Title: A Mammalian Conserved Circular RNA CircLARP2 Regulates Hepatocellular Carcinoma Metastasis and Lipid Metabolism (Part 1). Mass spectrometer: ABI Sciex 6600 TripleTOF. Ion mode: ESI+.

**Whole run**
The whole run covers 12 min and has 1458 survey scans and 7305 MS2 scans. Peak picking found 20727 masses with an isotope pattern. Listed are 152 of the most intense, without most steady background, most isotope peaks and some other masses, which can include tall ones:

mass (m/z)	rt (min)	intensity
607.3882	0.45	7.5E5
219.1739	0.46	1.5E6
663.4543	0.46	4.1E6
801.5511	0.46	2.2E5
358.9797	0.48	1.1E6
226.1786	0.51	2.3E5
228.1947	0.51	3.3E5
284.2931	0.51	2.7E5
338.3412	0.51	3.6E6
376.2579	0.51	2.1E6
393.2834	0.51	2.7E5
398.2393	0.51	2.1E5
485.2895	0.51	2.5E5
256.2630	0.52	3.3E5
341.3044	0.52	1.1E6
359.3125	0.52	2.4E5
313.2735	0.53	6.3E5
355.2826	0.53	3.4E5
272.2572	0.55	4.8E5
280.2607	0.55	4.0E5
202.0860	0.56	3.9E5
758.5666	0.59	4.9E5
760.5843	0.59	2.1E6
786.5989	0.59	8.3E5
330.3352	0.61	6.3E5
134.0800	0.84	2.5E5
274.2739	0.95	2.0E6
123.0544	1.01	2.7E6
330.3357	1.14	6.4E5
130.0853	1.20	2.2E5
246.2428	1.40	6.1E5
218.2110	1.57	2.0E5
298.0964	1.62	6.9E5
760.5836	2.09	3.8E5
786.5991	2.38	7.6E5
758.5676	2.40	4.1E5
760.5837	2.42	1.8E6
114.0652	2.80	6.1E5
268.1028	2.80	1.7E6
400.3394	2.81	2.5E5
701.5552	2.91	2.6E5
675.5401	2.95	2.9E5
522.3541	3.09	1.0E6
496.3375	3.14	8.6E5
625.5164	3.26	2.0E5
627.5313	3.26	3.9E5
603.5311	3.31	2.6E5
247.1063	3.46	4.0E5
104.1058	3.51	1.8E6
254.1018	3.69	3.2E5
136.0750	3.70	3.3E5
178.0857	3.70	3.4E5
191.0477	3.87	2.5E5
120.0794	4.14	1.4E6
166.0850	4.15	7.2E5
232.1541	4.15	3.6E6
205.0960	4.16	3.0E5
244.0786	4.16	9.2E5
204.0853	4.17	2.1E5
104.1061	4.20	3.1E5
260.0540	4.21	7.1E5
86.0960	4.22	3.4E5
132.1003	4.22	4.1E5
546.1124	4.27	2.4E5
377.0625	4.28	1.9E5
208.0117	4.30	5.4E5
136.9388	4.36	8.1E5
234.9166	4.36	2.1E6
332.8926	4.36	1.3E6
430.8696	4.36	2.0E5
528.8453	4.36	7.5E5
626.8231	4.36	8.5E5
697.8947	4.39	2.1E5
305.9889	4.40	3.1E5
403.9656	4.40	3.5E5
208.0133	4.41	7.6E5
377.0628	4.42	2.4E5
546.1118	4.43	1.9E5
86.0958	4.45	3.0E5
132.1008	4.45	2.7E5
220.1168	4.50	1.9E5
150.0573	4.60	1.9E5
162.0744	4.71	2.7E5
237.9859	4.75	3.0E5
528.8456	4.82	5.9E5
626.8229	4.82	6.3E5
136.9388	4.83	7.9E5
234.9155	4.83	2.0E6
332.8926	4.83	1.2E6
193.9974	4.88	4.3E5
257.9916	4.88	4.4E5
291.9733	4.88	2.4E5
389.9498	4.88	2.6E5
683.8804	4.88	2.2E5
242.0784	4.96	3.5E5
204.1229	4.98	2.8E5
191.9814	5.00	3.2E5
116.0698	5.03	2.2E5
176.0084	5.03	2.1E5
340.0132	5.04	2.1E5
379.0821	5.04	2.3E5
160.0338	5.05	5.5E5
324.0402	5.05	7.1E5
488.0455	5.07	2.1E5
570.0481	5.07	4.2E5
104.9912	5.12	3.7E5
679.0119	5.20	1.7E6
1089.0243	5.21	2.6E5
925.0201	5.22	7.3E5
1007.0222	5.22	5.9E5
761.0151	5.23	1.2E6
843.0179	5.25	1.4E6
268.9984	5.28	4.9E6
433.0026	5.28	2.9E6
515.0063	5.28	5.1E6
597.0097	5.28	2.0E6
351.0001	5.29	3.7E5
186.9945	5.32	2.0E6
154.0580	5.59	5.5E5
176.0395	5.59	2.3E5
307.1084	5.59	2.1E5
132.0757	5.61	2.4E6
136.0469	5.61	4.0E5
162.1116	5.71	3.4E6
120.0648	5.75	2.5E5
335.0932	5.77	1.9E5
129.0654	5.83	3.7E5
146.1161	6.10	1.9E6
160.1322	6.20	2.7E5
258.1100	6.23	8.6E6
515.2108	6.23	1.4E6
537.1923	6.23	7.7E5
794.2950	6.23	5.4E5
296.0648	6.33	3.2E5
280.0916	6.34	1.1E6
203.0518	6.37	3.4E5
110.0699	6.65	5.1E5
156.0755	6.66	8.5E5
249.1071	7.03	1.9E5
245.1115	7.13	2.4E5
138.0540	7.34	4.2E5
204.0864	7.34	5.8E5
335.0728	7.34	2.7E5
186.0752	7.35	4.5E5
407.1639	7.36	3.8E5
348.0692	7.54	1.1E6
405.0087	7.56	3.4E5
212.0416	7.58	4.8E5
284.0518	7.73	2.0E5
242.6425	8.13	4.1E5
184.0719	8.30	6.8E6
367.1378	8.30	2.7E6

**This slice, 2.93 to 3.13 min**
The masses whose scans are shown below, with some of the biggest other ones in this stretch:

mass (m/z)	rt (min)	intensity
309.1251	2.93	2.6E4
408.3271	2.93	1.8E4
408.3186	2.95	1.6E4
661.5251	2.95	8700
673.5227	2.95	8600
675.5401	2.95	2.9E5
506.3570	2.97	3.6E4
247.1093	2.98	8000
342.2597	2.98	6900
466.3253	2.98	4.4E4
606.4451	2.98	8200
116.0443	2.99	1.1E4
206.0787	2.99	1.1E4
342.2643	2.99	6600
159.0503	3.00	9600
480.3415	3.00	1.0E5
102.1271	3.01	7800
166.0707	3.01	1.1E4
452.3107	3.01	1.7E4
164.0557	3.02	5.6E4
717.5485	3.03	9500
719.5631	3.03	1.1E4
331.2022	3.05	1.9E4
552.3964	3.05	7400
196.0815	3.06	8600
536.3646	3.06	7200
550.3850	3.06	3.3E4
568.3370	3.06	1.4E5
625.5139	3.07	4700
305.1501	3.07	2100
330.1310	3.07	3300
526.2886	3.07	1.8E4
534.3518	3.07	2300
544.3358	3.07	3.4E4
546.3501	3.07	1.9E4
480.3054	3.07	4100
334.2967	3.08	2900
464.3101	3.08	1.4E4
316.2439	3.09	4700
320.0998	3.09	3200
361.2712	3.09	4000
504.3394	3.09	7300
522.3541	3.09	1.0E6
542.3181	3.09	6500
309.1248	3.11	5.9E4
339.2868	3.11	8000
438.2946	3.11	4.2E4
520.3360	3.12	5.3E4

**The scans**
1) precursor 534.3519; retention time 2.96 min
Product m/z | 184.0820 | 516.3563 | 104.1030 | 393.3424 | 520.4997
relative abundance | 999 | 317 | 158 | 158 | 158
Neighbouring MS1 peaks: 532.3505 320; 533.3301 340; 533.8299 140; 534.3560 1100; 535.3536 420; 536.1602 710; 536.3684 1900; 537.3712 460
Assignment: Ion formula probably C27H53NO7P+. This scan alone may not settle the call.

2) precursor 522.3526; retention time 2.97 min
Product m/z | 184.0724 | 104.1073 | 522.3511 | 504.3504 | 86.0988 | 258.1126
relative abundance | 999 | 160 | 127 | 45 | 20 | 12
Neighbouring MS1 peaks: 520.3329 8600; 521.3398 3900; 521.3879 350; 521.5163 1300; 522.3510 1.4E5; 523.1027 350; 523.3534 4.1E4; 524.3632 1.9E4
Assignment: Fragments are those of a lysophosphatidylcholine. Mass fits LPC 18:1, C26H52NO7P, as [M+H]+. Double-bond position and branching are not determined.
Assigned peaks:
104.1073 C5H14NO+
184.0724 C5H15NO4P+
522.3511 C26H53NO7P+ (precursor)

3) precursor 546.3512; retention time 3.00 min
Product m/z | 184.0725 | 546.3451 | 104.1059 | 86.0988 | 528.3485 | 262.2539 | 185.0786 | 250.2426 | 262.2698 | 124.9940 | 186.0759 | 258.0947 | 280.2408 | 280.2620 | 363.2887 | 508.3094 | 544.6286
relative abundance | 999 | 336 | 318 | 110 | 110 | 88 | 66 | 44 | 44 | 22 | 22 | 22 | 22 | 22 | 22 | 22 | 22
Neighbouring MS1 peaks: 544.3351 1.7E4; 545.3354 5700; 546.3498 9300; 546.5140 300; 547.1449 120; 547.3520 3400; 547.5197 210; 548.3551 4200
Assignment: Level 3: LPC 20:3 | C28H52NO7P | [M+H]+.
Assigned peaks:
104.1059 C5H14NO+
184.0725 C5H15NO4P+
262.2539 C18H32N+
528.3485 C28H51NO6P+

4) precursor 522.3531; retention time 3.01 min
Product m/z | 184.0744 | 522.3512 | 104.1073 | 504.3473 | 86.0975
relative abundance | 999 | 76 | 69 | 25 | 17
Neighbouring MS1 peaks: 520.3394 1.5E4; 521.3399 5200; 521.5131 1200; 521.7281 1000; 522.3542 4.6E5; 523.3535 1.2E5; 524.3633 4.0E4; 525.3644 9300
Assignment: Ion formula C26H53NO7P+; adduct and structure open. Likely class: Glycerophospholipids.
Assigned peaks:
104.1073 C5H14NO+
522.3512 C26H53NO7P+ (precursor)

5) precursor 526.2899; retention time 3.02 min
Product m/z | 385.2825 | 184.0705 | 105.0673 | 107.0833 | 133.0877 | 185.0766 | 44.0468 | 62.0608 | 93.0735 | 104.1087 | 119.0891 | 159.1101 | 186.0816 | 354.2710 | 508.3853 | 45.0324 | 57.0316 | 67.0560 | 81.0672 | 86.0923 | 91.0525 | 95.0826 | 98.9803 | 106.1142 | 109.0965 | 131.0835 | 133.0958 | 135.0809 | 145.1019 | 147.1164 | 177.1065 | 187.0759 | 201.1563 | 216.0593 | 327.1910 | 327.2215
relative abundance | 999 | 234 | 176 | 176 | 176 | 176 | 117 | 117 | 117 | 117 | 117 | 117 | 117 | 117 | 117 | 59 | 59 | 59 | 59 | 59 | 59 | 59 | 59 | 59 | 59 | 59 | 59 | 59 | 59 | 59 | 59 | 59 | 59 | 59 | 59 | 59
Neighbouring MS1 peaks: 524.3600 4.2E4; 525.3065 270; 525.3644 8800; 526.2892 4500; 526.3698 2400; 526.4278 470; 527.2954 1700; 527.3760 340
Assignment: Ion formula probably C27H45NO7P+. The spectrum may be mixed.

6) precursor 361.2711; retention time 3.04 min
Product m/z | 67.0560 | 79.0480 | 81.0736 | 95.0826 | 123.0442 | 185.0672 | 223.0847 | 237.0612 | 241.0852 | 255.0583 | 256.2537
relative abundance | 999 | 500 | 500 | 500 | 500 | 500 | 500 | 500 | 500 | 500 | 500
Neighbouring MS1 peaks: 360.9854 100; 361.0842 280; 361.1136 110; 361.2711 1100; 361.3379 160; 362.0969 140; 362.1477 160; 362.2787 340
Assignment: Ion formula C23H37O3+; adduct and structure open. This scan alone may not settle the call. Some main peaks are unassigned, so the spectrum may be mixed.

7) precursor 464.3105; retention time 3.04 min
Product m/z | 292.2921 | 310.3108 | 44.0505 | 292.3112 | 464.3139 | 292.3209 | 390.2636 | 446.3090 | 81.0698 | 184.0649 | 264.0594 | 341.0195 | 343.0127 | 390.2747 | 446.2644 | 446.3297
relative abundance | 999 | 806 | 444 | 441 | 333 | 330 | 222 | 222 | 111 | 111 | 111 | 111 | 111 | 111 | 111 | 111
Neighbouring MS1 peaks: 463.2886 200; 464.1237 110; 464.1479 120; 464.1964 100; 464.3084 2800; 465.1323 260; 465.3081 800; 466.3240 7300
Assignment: Ion formula probably C23H47NO6P+. This scan alone may not settle the call.

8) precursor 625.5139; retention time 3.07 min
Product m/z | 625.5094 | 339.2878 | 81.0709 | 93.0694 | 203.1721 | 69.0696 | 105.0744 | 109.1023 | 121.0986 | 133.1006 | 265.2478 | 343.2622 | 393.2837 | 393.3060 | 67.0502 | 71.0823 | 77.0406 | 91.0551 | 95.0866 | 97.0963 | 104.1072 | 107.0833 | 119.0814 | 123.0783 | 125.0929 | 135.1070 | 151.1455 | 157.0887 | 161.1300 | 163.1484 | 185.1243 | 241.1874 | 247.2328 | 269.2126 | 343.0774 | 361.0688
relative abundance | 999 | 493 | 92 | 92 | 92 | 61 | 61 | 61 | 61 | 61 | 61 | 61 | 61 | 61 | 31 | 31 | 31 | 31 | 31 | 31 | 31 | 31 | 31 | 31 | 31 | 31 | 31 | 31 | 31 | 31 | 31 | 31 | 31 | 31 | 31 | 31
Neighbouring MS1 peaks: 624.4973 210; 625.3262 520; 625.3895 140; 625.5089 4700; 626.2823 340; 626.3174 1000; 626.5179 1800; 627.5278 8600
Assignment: By mass alone: 163.1484 C12H19+, 109.1023 C8H13+, 104.1072 C5H14NO+, 95.0866 C7H11+, 91.0551 C7H7+, 81.0709 C6H9+, 69.0696 C5H9+.

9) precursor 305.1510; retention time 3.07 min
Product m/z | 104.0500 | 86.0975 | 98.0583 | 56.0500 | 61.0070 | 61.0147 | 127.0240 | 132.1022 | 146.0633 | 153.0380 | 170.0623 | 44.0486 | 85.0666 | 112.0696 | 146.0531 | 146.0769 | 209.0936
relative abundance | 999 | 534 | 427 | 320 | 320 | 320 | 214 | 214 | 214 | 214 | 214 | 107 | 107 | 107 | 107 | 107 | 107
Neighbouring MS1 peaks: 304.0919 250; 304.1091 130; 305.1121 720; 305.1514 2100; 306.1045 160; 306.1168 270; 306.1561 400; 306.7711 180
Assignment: [M+H]+ of C13H24N2O4S; a weak lead is N-acetyl-methionyl-leucine, CSCCC(NC(C)=O)C(=O)NC(CC(C)C)C(=O)O or something close to it. Likely class: Carboxylic acids and derivatives.
Structure candidates for C13H24N2O4S [M+H]+, most likely first:
42% N-acetyl-methionyl-leucine, CSCCC(NC(C)=O)C(=O)NC(CC(C)C)C(=O)O
10% N-acetyl-methionyl-isoleucine, CCC(C)C(NC(=O)C(CCSC)NC(C)=O)C(=O)O
48% not listed
Assigned peaks:
44.0486 C2H6N+
56.0500 C3H6N+
86.0975 C5H12N+
104.0500 C7H6N+
132.1022 C6H14NO2+
146.0633 C6H12NOS+
170.0623 C8H12NOS+

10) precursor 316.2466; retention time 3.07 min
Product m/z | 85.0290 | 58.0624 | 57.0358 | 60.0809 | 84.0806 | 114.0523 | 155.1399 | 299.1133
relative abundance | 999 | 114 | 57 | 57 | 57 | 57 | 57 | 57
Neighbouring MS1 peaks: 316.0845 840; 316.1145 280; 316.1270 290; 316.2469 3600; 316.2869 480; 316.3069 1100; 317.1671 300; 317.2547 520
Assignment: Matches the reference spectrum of CAR 10:0: C17H33NO4, ion [M+H]+.
Assigned peaks:
60.0809 C3H10N+
84.0806 C5H10N+
85.0290 C4H5O2+

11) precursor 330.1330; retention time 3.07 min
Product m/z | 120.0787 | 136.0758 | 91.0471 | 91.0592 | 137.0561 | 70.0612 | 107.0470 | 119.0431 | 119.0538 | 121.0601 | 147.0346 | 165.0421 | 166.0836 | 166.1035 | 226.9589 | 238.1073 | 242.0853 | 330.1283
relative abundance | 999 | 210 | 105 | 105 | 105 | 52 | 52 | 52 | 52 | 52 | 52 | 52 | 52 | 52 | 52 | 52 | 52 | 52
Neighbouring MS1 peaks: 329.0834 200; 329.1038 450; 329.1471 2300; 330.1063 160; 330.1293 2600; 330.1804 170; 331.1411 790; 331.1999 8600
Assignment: C18H20NO5+; most likely C18H19NO5 as [M+H]+. No structure assigned. Likely class: Carboxylic acids and derivatives.
Assigned peaks:
136.0758 C8H10NO+
238.1073 C12H16NO4+

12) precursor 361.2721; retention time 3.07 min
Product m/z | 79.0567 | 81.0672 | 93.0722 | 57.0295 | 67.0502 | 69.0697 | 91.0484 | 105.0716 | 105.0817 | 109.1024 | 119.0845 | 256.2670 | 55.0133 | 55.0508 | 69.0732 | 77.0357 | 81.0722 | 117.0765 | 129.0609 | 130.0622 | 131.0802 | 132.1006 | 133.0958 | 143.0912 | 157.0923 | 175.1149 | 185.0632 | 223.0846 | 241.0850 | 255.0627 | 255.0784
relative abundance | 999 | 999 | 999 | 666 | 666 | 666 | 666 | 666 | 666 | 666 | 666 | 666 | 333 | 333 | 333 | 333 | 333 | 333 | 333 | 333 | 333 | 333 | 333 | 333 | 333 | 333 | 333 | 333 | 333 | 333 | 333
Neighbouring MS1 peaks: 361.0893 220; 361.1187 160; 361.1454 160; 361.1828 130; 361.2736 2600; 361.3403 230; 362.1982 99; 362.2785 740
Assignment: Ion formula probably C21H38NaO3+. This ion alone may not settle the call. Some main peaks are unassigned, so the spectrum may be mixed.

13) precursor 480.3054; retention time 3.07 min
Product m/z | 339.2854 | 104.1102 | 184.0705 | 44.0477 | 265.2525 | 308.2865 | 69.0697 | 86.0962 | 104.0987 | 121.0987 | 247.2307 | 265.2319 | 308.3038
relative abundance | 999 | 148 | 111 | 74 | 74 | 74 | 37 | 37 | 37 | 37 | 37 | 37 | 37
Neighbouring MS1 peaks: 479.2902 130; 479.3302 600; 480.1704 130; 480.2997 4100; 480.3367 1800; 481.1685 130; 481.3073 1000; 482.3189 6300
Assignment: Ion formula C23H47NO7P+; adduct and structure open. This scan alone may not settle the call.

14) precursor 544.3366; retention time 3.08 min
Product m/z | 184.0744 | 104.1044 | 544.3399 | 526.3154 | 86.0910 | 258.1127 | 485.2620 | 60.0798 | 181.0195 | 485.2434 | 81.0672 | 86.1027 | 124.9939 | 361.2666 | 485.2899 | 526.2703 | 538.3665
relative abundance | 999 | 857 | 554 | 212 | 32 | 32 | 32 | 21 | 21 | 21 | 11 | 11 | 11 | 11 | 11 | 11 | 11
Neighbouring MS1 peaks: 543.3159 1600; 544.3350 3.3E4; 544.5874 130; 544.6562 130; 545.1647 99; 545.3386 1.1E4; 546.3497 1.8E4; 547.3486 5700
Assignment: Appears at about the same time as scan 2, and together they fit one molecule, C26H52NO7P, as [M+H]+ there and [M+Na]+ here. That would make the ion C26H52NNaO7P+.

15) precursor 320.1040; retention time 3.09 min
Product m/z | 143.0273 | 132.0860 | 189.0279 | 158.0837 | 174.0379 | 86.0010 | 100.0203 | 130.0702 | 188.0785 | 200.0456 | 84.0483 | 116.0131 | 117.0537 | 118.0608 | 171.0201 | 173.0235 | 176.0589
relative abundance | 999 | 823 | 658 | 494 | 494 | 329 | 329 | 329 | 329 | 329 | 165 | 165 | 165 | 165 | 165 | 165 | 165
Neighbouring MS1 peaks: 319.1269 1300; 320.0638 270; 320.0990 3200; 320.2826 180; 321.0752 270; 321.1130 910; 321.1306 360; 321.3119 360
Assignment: C15H18N3O3S+; most likely C15H17N3O3S as [M+H]+. No structure assigned. This scan alone may not settle the call.
Structure candidates for C15H17N3O3S [M+H]+, most likely first:
16% O=C(O)CNC(=O)C1CSC(Cc2c[nH]c3ccccc23)N1 (in silico)
84% not listed
Assigned peaks:
100.0203 C4H6NS+
117.0537 C5H9O3+
118.0608 C3H8N3O2+
143.0273 C5H7N2OS+
174.0379 C10H8NS+
189.0279 C9H5N2O3+
200.0456 C10H6N3O2+

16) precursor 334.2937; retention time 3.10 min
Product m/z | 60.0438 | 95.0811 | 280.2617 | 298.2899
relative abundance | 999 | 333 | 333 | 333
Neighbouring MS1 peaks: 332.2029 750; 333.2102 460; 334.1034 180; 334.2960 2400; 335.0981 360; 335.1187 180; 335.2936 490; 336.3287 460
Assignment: Ion formula probably C18H40NO4+.
Assigned peaks:
60.0438 C2H6NO+
280.2617 C18H34NO+

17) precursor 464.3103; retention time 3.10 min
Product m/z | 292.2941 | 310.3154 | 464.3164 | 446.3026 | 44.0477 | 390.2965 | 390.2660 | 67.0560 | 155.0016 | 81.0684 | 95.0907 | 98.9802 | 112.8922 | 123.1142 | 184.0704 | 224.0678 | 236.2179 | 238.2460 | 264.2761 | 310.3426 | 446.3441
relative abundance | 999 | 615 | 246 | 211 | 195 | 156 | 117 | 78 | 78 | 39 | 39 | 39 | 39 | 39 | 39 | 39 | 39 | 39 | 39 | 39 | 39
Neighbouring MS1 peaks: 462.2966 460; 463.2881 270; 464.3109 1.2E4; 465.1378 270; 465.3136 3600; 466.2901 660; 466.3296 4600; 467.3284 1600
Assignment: Ion formula probably C23H47NO6P+. This scan alone may not settle the call.

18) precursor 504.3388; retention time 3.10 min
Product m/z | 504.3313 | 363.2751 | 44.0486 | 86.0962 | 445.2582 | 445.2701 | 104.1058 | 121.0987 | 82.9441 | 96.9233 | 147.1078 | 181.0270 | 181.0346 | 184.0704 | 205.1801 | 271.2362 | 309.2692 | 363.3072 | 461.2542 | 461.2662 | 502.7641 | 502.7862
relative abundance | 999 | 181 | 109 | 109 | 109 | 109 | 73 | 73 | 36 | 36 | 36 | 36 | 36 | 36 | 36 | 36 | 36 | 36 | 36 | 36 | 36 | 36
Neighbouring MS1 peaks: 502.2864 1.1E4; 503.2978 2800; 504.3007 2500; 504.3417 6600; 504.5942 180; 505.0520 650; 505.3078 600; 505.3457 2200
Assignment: By mass alone: 104.1058 C5H14NO+, 86.0962 C5H12N+, 44.0486 C2H6N+. Formula candidates: C24H52NNaO6P+ 0.26.

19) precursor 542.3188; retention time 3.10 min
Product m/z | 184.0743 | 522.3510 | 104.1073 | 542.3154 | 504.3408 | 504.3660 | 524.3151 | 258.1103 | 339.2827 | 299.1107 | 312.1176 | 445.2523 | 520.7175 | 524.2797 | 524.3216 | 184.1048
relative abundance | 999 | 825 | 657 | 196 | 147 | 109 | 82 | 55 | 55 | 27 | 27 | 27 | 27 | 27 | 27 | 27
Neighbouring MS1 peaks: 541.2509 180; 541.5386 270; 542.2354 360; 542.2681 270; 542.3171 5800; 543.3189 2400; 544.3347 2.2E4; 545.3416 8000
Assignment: Likely the lipid LPC 20:5 (C28H48NO7P, [M+H]+). This scan alone may not settle the call.
Assigned peaks:
104.1073 C5H14NO+
524.3151 C28H47NO6P+

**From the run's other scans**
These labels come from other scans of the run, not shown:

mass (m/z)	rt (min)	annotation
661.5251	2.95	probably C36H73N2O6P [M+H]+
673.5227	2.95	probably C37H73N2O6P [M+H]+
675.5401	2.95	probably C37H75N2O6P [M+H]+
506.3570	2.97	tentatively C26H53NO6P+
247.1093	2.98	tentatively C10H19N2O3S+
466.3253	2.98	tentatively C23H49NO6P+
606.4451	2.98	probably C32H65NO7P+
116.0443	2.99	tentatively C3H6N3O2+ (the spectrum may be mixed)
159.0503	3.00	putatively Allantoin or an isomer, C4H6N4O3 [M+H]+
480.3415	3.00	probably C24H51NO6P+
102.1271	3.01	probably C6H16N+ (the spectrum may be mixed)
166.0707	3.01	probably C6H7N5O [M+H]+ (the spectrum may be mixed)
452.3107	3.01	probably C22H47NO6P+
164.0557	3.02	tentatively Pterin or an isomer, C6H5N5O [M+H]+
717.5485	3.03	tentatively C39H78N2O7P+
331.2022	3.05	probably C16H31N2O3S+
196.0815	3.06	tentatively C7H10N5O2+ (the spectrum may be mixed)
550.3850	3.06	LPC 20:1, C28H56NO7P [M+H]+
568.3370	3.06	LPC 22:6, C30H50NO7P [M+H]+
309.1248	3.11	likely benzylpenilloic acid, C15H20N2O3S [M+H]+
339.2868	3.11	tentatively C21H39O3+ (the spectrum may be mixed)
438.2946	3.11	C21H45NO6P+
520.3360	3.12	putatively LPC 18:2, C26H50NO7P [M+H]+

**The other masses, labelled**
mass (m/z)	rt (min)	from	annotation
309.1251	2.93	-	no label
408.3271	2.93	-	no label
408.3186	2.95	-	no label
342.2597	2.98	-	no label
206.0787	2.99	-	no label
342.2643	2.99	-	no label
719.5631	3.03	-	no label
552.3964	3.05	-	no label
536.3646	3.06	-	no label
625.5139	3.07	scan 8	no label
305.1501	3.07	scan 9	tentatively N-acetyl-methionyl-leucine or an isomer, C13H24N2O4S [M+H]+
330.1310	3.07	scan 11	probably C18H19NO5 [M+H]+
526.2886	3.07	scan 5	tentatively C27H45NO7P+ (the spectrum may be mixed)
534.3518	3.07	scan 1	tentatively C27H53NO7P+
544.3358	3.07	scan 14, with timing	probably [M+Na]+ of the molecule that gives 522.3541 (LPC 18:1)
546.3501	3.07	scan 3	LPC 20:3, C28H52NO7P [M+H]+
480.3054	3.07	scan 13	probably C23H47NO7P+
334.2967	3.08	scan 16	tentatively C18H40NO4+
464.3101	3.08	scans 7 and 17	tentatively C23H47NO6P+
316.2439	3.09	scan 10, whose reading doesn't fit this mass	no label
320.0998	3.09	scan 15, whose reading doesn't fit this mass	no label
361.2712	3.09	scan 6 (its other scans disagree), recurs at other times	probably C23H37O3+ (the spectrum may be mixed) (perhaps background, or a peak's tail)
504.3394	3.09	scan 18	no label
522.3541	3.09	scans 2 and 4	LPC 18:1, C26H52NO7P [M+H]+
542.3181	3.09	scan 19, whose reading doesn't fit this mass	no label

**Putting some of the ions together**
- At 3.09 min, 2 masses probably come from one molecule, LPC 18:1 (C26H52NO7P): 522.3541 [M+H]+ and 544.3358 [M+Na]+.